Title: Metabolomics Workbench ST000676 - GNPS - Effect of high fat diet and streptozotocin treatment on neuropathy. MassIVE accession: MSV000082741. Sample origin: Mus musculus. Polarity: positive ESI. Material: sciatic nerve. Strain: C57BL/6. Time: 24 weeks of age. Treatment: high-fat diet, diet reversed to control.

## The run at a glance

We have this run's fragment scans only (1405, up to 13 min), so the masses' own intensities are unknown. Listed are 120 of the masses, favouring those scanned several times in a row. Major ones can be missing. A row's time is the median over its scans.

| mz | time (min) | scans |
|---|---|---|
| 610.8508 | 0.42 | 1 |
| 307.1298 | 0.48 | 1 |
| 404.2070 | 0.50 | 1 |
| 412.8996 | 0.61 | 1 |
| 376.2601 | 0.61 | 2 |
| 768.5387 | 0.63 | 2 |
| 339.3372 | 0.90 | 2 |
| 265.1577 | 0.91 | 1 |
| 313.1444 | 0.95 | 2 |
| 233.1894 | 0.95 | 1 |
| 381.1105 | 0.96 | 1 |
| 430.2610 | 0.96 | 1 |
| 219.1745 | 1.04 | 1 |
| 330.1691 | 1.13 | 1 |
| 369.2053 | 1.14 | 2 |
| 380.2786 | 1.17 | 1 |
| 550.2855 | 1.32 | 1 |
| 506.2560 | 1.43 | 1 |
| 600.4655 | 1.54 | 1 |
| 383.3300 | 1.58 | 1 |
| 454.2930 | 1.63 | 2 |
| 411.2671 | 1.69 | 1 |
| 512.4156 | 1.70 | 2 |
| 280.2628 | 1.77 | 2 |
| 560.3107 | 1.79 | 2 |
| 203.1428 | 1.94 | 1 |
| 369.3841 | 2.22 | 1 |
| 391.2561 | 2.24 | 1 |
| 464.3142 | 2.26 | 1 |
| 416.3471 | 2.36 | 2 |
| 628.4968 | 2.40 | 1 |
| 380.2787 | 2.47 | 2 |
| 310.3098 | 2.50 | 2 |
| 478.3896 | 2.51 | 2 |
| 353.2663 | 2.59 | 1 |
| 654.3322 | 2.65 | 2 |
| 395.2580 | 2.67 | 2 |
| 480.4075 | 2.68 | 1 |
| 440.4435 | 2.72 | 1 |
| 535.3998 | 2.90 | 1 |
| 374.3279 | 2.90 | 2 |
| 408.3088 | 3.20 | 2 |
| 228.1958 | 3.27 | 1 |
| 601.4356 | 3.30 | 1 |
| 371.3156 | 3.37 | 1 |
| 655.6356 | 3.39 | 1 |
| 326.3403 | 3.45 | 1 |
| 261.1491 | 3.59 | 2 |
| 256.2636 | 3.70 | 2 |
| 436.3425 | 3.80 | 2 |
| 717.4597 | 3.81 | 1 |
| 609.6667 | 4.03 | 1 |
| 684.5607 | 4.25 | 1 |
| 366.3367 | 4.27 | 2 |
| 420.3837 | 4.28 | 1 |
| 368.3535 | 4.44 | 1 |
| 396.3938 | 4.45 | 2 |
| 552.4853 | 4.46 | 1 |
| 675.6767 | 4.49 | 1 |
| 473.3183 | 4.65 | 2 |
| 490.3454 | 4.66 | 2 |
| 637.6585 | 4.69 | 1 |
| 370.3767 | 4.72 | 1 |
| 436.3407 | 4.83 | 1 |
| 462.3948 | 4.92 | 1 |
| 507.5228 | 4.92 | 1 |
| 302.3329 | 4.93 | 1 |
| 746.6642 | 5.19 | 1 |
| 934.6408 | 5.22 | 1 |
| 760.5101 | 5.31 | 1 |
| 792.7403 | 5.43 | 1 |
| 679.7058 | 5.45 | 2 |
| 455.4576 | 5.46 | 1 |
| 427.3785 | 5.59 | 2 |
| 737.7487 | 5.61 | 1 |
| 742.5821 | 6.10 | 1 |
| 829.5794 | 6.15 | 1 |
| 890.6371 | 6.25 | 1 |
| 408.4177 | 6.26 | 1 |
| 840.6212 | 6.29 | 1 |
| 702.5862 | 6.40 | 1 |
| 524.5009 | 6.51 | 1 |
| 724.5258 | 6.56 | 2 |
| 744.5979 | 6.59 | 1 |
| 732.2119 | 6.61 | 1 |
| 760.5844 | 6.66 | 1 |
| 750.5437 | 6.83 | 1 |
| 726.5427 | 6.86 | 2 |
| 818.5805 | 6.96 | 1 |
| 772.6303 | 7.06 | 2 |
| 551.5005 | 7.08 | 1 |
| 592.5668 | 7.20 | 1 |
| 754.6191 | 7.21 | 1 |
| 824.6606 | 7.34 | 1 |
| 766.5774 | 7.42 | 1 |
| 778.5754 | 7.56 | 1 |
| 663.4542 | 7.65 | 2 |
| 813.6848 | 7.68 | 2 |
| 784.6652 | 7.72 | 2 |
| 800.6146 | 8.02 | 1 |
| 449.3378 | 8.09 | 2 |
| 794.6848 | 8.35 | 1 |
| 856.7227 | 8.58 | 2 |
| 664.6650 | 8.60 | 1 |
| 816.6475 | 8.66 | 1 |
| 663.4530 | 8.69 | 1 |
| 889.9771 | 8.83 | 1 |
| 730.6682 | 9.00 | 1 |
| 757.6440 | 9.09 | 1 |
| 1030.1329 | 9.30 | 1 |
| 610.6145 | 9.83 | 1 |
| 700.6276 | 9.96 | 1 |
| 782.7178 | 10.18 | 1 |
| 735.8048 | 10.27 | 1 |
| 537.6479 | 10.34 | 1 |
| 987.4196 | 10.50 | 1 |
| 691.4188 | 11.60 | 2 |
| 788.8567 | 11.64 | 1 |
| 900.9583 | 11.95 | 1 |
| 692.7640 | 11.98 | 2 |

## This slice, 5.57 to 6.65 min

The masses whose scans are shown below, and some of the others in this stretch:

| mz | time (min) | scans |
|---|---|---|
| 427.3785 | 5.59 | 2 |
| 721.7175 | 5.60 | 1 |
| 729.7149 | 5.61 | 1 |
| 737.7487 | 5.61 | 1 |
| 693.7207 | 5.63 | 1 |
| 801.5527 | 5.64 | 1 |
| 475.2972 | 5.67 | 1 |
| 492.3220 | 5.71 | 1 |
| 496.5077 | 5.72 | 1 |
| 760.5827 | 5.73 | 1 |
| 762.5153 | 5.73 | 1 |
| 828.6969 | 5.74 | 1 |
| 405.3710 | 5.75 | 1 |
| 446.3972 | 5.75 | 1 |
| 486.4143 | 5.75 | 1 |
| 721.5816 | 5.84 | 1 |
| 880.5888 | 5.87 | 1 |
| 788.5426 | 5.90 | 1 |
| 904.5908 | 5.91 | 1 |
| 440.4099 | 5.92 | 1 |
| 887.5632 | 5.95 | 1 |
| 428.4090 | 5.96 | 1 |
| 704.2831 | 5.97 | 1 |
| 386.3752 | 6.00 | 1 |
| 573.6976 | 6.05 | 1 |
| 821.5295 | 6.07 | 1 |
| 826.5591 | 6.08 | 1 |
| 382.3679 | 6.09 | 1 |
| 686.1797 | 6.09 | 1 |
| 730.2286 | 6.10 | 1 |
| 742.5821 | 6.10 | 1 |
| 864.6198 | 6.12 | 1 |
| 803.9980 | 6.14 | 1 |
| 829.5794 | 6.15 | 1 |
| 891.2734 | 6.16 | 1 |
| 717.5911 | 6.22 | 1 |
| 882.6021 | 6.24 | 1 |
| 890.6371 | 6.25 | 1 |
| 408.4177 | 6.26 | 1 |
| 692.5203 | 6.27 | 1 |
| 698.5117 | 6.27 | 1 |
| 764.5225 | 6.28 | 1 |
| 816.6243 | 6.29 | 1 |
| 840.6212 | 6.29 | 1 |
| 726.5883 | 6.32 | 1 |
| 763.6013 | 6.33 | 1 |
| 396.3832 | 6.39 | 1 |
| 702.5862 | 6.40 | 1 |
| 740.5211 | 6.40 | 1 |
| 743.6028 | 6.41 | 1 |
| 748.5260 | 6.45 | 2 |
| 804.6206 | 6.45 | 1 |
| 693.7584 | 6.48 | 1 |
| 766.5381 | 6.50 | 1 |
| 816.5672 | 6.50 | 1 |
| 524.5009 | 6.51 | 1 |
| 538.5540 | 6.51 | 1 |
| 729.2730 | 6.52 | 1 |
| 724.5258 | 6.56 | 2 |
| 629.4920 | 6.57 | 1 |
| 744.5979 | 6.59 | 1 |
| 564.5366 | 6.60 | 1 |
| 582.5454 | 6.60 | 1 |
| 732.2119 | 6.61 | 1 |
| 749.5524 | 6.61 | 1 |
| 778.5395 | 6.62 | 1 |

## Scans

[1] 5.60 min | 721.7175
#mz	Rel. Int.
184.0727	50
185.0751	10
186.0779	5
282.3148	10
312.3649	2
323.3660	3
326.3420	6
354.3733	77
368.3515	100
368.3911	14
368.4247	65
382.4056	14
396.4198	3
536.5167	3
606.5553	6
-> Ranked ion formulas (unconfirmed): C46H93N2O3+, score 0.22.

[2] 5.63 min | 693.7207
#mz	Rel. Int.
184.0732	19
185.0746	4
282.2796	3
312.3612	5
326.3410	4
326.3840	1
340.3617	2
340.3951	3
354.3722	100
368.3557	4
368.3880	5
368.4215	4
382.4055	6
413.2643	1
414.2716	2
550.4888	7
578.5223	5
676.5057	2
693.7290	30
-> Ranked ion formulas (unconfirmed): C45H93N2O2+, score 0.35.

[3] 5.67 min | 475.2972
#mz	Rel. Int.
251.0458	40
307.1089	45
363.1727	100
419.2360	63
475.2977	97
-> Tentatively bis(2,4-ditert-butylphenyl) hydrogen phosphate, CC(C)(C)c1ccc(OP(=O)(O)Oc2ccc(C(C)(C)C)cc2C(C)(C)C)c(C(C)(C)C)c1 (C28H43O4P, [M+H]+). (p = 0.59). Class: Organic phosphoric acids and derivatives.
Peak formulas, by exact mass: m/z 251.0458 C12H12O4P+; m/z 307.1089 C16H20O4P+ (C12H24 lost); m/z 363.1727 C20H28O4P+ (C8H16 lost); m/z 419.2360 C24H36O4P+ (C4H8 lost); m/z 475.2977 precursor
Candidates for C28H43O4P [M+H]+, with the chance of each: bis(2,4-ditert-butylphenyl) hydrogen phosphate, CC(C)(C)c1ccc(OP(=O)(O)Oc2ccc(C(C)(C)C)cc2C(C)(C)C)c(C(C)(C)C)c1, p=0.59; none of these, p=0.41

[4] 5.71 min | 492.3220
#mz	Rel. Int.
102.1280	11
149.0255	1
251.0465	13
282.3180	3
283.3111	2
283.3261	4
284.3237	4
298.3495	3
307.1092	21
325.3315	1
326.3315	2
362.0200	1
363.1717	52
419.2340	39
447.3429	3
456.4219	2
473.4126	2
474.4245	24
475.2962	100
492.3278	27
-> Elutes with scan 3, and the two masses fit one molecule, C28H43O4P, as [M+H]+ there and [M+NH4]+ here. That would make the ion C28H47NO4P+.
Peak formulas, by exact mass: m/z 251.0465 C12H12O4P+; m/z 307.1092 C16H20O4P+ (C12H27N lost); m/z 363.1717 C20H28O4P+ (C8H19N lost); m/z 419.2340 C24H36O4P+ (C4H11N lost); m/z 475.2962 C28H44O4P+ (NH3 lost); m/z 492.3278 precursor
Candidates for C28H43O4P [M+NH4]+, with the chance of each: bis(2,4-ditert-butylphenyl) hydrogen phosphate, CC(C)(C)c1ccc(OP(=O)(O)Oc2ccc(C(C)(C)C)cc2C(C)(C)C)c(C(C)(C)C)c1, p=0.61; none of these, p=0.39

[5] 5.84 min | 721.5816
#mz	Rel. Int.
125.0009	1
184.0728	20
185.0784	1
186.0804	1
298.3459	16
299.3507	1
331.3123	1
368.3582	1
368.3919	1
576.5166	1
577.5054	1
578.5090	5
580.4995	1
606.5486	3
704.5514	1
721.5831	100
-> Ranked ion formulas (unconfirmed): C39H82N2O7P+, score 0.33.

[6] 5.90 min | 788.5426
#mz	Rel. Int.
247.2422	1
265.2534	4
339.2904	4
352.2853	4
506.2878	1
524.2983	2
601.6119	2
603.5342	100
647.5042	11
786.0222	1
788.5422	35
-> Level 3: PS 36:2 | C42H78NO10P | [M+H]+.
Peak formulas, by exact mass: m/z 339.2904 C21H39O3+; m/z 352.2853 C21H38NO3+; m/z 603.5342 C39H71O4+ (C3H8NO6P lost); m/z 647.5042 C36H72O7P+ (C6H7NO3 lost); m/z 788.5422 precursor

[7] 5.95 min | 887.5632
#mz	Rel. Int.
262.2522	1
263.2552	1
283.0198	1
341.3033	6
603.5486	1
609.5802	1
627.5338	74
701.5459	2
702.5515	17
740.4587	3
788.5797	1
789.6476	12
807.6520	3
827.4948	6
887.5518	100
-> Ion C47H84O13P+, likely [M+H]+ of C47H83O13P; structure open. (p = 0.82). Class: Glycerophospholipids.
Peak formulas, by exact mass: m/z 341.3033 C21H41O3+; m/z 627.5338 C41H71O4+

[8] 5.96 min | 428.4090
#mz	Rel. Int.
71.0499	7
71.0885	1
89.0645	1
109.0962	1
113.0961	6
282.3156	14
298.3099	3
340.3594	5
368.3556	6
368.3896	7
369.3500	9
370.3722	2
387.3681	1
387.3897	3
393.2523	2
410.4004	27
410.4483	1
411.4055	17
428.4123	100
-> Best formula C26H53NO3 as [M+H]+; not identified further.
Peak formulas, by exact mass: m/z 71.0499 C4H7O+; m/z 113.0961 C7H13O+; m/z 282.3156 C19H40N+ (C7H14O3 lost); m/z 298.3099 C19H40NO+ (C7H14O2 lost); m/z 340.3594 C22H46NO+ (C4H8O2 lost); m/z 368.3896 C24H50NO+ (C2H4O2 lost); m/z 410.4004 C26H52NO2+ (H2O lost); m/z 428.4123 precursor

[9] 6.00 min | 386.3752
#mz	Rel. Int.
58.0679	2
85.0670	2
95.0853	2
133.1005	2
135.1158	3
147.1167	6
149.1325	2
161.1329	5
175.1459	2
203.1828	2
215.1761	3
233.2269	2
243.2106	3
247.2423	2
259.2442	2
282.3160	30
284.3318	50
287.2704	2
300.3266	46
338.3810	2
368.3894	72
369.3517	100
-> Ion C27H48N+, likely [M+H]+ of C27H47N; structure open. (p = 0.78). Class: Steroids and steroid derivatives.
Peak formulas, by exact mass: m/z 147.1167 C11H15+; m/z 161.1329 C12H17+; m/z 282.3160 C19H40N+ (C8H8 lost); m/z 284.3318 C19H42N+ (C8H6 lost); m/z 369.3517 C27H45+ (NH3 lost)
Candidates for C27H47N [M+H]+, with the chance of each: CC(C)CCCC(C)C1CCC2C3CC=C4CC(N)CCC4(C)C3CCC12C, p=0.48; none of these, p=0.52

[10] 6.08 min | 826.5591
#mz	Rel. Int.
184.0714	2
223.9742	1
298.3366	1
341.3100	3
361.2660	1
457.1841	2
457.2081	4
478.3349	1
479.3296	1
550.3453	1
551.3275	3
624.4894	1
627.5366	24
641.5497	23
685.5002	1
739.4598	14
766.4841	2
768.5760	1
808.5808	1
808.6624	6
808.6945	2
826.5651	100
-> Level 3: PS 39:4 | C45H80NO10P | [M+H]+.
Peak formulas, by exact mass: m/z 341.3100 C24H39N+•; m/z 627.5366 C41H71O4+ (C4H10NO6P lost); m/z 641.5497 C42H73O4+ (C3H8NO6P lost); m/z 739.4598 C40H68O10P+ (C5H13N lost); m/z 826.5651 precursor

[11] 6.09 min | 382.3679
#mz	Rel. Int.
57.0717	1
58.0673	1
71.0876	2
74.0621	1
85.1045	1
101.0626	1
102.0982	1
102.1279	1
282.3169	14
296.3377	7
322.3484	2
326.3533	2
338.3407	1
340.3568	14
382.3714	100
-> The ion is C24H48NO2+. (p = 1.00).
Peak formulas, by exact mass: m/z 102.1279 C6H16N+; m/z 282.3169 C19H40N+ (C5H8O2 lost); m/z 322.3484 C22H44N+ (C2H4O2 lost); m/z 338.3407 C22H44NO+ (C2H4O lost); m/z 340.3568 C22H46NO+ (C2H2O lost); m/z 382.3714 precursor

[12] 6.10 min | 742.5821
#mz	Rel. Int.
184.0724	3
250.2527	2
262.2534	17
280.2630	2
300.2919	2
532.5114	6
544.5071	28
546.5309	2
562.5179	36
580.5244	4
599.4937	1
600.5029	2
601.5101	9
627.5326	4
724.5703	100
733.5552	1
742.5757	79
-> Losses from the precursor: H2O to 724.5703, C6H12O6 to 562.5179.

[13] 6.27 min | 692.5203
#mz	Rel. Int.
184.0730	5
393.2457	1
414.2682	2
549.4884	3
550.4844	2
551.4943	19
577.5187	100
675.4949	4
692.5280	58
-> Best ion formula, uncertain: C37H75NO8P+. (p = 0.86). Class: Glycerophospholipids. A better scan would help confirm this.
Peak formulas, by exact mass: m/z 184.0730 C5H15NO4P+; m/z 675.4949 C37H72O8P+ (NH3 lost); m/z 692.5280 precursor

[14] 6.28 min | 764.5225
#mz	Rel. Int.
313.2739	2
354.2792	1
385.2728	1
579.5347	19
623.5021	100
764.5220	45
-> Fragments are those of a phosphatidylethanolamine. Mass fits PE 38:6, C43H74NO8P, as [M+H]+.
Peak formulas, by exact mass: m/z 579.5347 C37H71O4+ (C6H4NO4P lost); m/z 764.5220 precursor

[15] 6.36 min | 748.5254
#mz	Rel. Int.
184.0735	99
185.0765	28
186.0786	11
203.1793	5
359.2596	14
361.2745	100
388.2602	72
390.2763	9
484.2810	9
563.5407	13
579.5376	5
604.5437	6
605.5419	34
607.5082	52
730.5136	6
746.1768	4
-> The ion is C43H75NO7P+. (p = 1.00). Class: Glycerophospholipids.
Peak formulas, by exact mass: m/z 184.0735 C5H15NO4P+; m/z 203.1793 C15H23+; m/z 359.2596 C23H35O3+; m/z 361.2745 C23H37O3+; m/z 388.2602 C20H39NO4P+; m/z 390.2763 C20H41NO4P+; m/z 484.2810 C25H43NO6P+; m/z 563.5407 C37H71O3+ (C6H4NO4P lost); m/z 579.5376 C37H71O4+ (C6H4NO3P lost); m/z 604.5437 C42H70NO+ (CH5O6P lost); m/z 607.5082 C41H67O3+ (C2H8NO4P lost); m/z 730.5136 C43H73NO6P+ (H2O lost)

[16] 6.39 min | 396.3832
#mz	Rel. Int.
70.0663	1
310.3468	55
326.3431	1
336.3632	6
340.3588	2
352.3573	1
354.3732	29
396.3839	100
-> The ion is C25H50NO2+. (p = 0.96).
Peak formulas, by exact mass: m/z 310.3468 C21H44N+ (C4H6O2 lost); m/z 336.3632 C23H46N+ (C2H4O2 lost); m/z 354.3732 C23H48NO+ (C2H2O lost); m/z 396.3839 precursor

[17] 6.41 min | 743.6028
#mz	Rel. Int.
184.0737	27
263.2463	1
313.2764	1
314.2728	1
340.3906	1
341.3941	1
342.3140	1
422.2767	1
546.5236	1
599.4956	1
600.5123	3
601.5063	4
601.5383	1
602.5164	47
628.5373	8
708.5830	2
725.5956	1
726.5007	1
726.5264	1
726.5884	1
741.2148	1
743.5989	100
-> Lipid: SM 37:2;O2 (C42H83N2O6P, [M+H]+).
Peak formulas, by exact mass: m/z 184.0737 C5H15NO4P+; m/z 600.5123 C35H71NO4P+ (C7H13NO2 lost); m/z 601.5063 C34H70N2O4P+ (C8H14O2 lost); m/z 743.5989 precursor

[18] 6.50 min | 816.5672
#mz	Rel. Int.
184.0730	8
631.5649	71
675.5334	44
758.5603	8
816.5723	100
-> Likely the lipid PS 38:2 (C44H82NO10P, [M+H]+). (p = 0.81).
Peak formulas, by exact mass: m/z 184.0730 C5H15NO4P+; m/z 631.5649 C41H75O4+ (C3H8NO6P lost); m/z 675.5334 C38H76O7P+ (C6H7NO3 lost); m/z 816.5723 precursor

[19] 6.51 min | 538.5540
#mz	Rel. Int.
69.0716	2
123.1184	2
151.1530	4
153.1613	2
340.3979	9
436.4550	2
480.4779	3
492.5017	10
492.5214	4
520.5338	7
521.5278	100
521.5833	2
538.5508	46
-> Best ion formula, uncertain: C35H72NO2+. (p = 0.83).
Peak formulas, by exact mass: m/z 521.5278 C35H69O2+ (NH3 lost); m/z 538.5508 precursor

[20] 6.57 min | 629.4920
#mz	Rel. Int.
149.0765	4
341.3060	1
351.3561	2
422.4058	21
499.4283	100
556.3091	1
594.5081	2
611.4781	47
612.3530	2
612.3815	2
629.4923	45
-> Ion C35H69N2O5S+, likely [M+H]+ of C35H68N2O5S; structure open. (p = 0.98).
Peak formulas, by exact mass: m/z 611.4781 C35H67N2O4S+ (H2O lost); m/z 629.4923 precursor
Candidates for C35H68N2O5S [M+H]+, with the chance of each: CCCCCCCCCCCCCCCCCCCCCCCC(=O)SCCNC(=O)CCNC(=O)C(O)C(C)(C)CO (in silico), p=0.11; none of these, p=0.89

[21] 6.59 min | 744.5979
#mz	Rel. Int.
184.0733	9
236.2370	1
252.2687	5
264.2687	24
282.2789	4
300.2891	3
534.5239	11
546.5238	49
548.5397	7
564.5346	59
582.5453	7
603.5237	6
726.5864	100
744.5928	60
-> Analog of HexCer 35:1;O2; mass difference +30.0106, +CH2O. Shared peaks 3, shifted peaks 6. Formula C42H81NO9, [M+H]+. The link is tentative.
Peak formulas, by exact mass: m/z 252.2687 C17H34N+; m/z 264.2687 C18H34N+; m/z 282.2789 C18H36NO+; m/z 300.2891 C18H38NO2+; m/z 534.5239 C35H68NO2+; m/z 546.5238 C36H68NO2+ (C6H14O7 lost); m/z 548.5397 C36H70NO2+ (C6H12O7 lost); m/z 564.5346 C36H70NO3+ (C6H12O6 lost); m/z 726.5864 C42H80NO8+ (H2O lost); m/z 744.5928 precursor

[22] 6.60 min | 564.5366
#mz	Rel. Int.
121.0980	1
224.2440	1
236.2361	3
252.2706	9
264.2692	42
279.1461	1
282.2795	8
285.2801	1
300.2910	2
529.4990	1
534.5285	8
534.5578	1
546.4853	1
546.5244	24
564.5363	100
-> Cer 18:1;O2/18:1, C36H69NO3, [M+H]+; ceramide by its class-specific fragments. Double-bond positions are not determined.
Peak formulas, by exact mass: m/z 236.2361 C16H30N+; m/z 264.2692 C18H34N+; m/z 282.2795 C18H36NO+; m/z 300.2910 C18H38NO2+; m/z 534.5285 C35H68NO2+ (CH2O lost); m/z 546.5244 C36H68NO2+ (H2O lost); m/z 564.5363 precursor

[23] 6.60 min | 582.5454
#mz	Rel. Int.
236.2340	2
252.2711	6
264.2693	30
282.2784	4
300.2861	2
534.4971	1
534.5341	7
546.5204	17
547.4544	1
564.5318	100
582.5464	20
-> [M+H]+ of Cer 36:1;O3, C36H71NO4. (p = 0.97).
Peak formulas, by exact mass: m/z 264.2693 C18H34N+; m/z 282.2784 C18H36NO+; m/z 564.5318 C36H70NO3+ (H2O lost); m/z 582.5464 precursor

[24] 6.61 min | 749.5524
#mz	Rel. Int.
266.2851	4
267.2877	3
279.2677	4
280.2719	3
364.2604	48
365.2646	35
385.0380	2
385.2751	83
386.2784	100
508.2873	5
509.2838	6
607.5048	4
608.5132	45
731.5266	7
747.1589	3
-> Best ion formula, uncertain: C42H78NaO9+. Another ion of the same compound would help confirm this. (p = 0.78).
Peak formulas, by exact mass: m/z 365.2646 C20H38NaO4+; m/z 385.2751 C25H37O3+; m/z 386.2784 C23H39NaO3+•

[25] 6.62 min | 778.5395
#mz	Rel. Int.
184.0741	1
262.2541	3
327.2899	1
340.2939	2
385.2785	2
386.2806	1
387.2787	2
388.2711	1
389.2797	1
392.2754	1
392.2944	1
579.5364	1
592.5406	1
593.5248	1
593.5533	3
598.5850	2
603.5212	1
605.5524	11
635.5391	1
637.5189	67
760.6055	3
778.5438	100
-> [M+H]+ of PE 39:6, C44H76NO8P (rule-based lipid annotation). Only the total of carbons and double bonds is known.
Peak formulas, by exact mass: m/z 593.5533 C38H73O4+ (C6H4NO4P lost); m/z 605.5524 C39H73O4+ (C5H4NO4P lost); m/z 637.5189 C42H69O4+ (C2H8NO4P lost); m/z 778.5438 precursor

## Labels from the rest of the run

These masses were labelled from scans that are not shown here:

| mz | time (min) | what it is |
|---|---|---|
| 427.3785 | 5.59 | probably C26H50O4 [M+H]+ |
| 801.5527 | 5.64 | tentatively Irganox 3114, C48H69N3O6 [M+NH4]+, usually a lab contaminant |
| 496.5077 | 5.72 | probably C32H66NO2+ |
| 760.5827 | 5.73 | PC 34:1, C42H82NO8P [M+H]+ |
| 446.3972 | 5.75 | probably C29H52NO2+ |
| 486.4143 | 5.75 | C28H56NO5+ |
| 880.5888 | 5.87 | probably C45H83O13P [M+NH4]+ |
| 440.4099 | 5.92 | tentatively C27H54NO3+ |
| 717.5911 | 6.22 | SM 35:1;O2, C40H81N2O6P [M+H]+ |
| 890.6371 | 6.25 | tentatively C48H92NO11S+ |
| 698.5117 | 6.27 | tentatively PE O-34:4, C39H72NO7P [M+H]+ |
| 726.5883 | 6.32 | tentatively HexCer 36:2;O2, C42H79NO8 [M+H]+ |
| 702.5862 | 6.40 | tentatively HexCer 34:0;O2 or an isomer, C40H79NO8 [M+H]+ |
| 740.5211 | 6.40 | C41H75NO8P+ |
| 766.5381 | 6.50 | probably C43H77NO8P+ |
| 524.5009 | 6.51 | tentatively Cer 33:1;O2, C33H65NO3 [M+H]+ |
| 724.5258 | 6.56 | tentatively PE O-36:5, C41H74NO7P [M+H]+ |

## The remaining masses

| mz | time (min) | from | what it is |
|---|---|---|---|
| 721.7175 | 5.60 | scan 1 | not assigned |
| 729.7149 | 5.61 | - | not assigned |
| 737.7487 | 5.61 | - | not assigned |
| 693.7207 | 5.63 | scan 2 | not assigned |
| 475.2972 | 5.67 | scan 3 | tentatively bis(2,4-ditert-butylphenyl) hydrogen phosphate, C28H43O4P [M+H]+, usually a lab contaminant |
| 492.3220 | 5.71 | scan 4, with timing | probably [M+NH4]+ of the molecule that gives 475.2972 (C28H43O4P), usually a lab contaminant |
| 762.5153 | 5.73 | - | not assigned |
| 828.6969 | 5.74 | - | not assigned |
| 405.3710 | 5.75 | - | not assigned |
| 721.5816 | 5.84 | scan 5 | not assigned |
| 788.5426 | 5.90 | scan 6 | PS 36:2, C42H78NO10P [M+H]+ |
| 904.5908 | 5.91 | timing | probably [M+NH4]+ of the molecule that gives 887.5632 (C47H83O13P) |
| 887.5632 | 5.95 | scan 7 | probably C47H83O13P [M+H]+ |
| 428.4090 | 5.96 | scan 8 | probably C26H53NO3 [M+H]+ |
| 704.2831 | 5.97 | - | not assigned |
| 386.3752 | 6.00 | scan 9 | probably C27H47N [M+H]+ |
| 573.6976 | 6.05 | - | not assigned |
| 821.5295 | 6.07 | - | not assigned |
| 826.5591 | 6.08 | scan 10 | PS 39:4, C45H80NO10P [M+H]+ |
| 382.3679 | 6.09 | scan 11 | C24H48NO2+ |
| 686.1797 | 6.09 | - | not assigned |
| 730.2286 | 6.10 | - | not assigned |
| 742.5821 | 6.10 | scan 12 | not assigned |
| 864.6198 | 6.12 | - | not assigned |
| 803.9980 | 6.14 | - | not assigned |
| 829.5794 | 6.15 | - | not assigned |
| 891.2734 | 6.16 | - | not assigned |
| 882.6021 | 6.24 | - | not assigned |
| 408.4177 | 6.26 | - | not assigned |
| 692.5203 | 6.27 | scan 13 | tentatively C37H75NO8P+ |
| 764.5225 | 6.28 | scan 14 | PE 38:6, C43H74NO8P [M+H]+ |
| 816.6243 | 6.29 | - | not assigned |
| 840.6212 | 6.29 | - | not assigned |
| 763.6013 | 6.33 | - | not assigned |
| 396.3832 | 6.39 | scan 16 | C25H50NO2+ |
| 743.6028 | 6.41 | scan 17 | SM 37:2;O2, C42H83N2O6P [M+H]+ |
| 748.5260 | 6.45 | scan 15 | C43H75NO7P+ |
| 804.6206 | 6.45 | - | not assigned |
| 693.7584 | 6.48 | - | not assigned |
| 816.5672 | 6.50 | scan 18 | likely PS 38:2, C44H82NO10P [M+H]+ |
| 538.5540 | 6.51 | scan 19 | tentatively C35H72NO2+ |
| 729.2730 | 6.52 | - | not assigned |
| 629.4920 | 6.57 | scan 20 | probably C35H68N2O5S [M+H]+ |
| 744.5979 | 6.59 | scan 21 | probably C42H81NO9 [M+H]+ |
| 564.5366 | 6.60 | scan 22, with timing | Cer 18:1;O2/18:1, C36H69NO3 [M+H]+, though it may just be [M+H-H2O]+ of the molecule that gives 582.5454 (Cer 36:1;O3) |
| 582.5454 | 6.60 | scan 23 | Cer 36:1;O3, C36H71NO4 [M+H]+ |
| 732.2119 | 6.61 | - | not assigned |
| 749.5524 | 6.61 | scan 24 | tentatively C42H78NaO9+ |
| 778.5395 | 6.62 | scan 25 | PE 39:6, C44H76NO8P [M+H]+ |

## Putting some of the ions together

- At 5.67 min, 2 masses probably come from one molecule, tentatively bis(2,4-ditert-butylphenyl) hydrogen phosphate (C28H43O4P), usually a lab contaminant: 475.2972 [M+H]+ and 492.3220 [M+NH4]+.
- At 5.95 min, 2 masses probably come from one molecule, C47H83O13P: 887.5632 [M+H]+ and 904.5908 [M+NH4]+.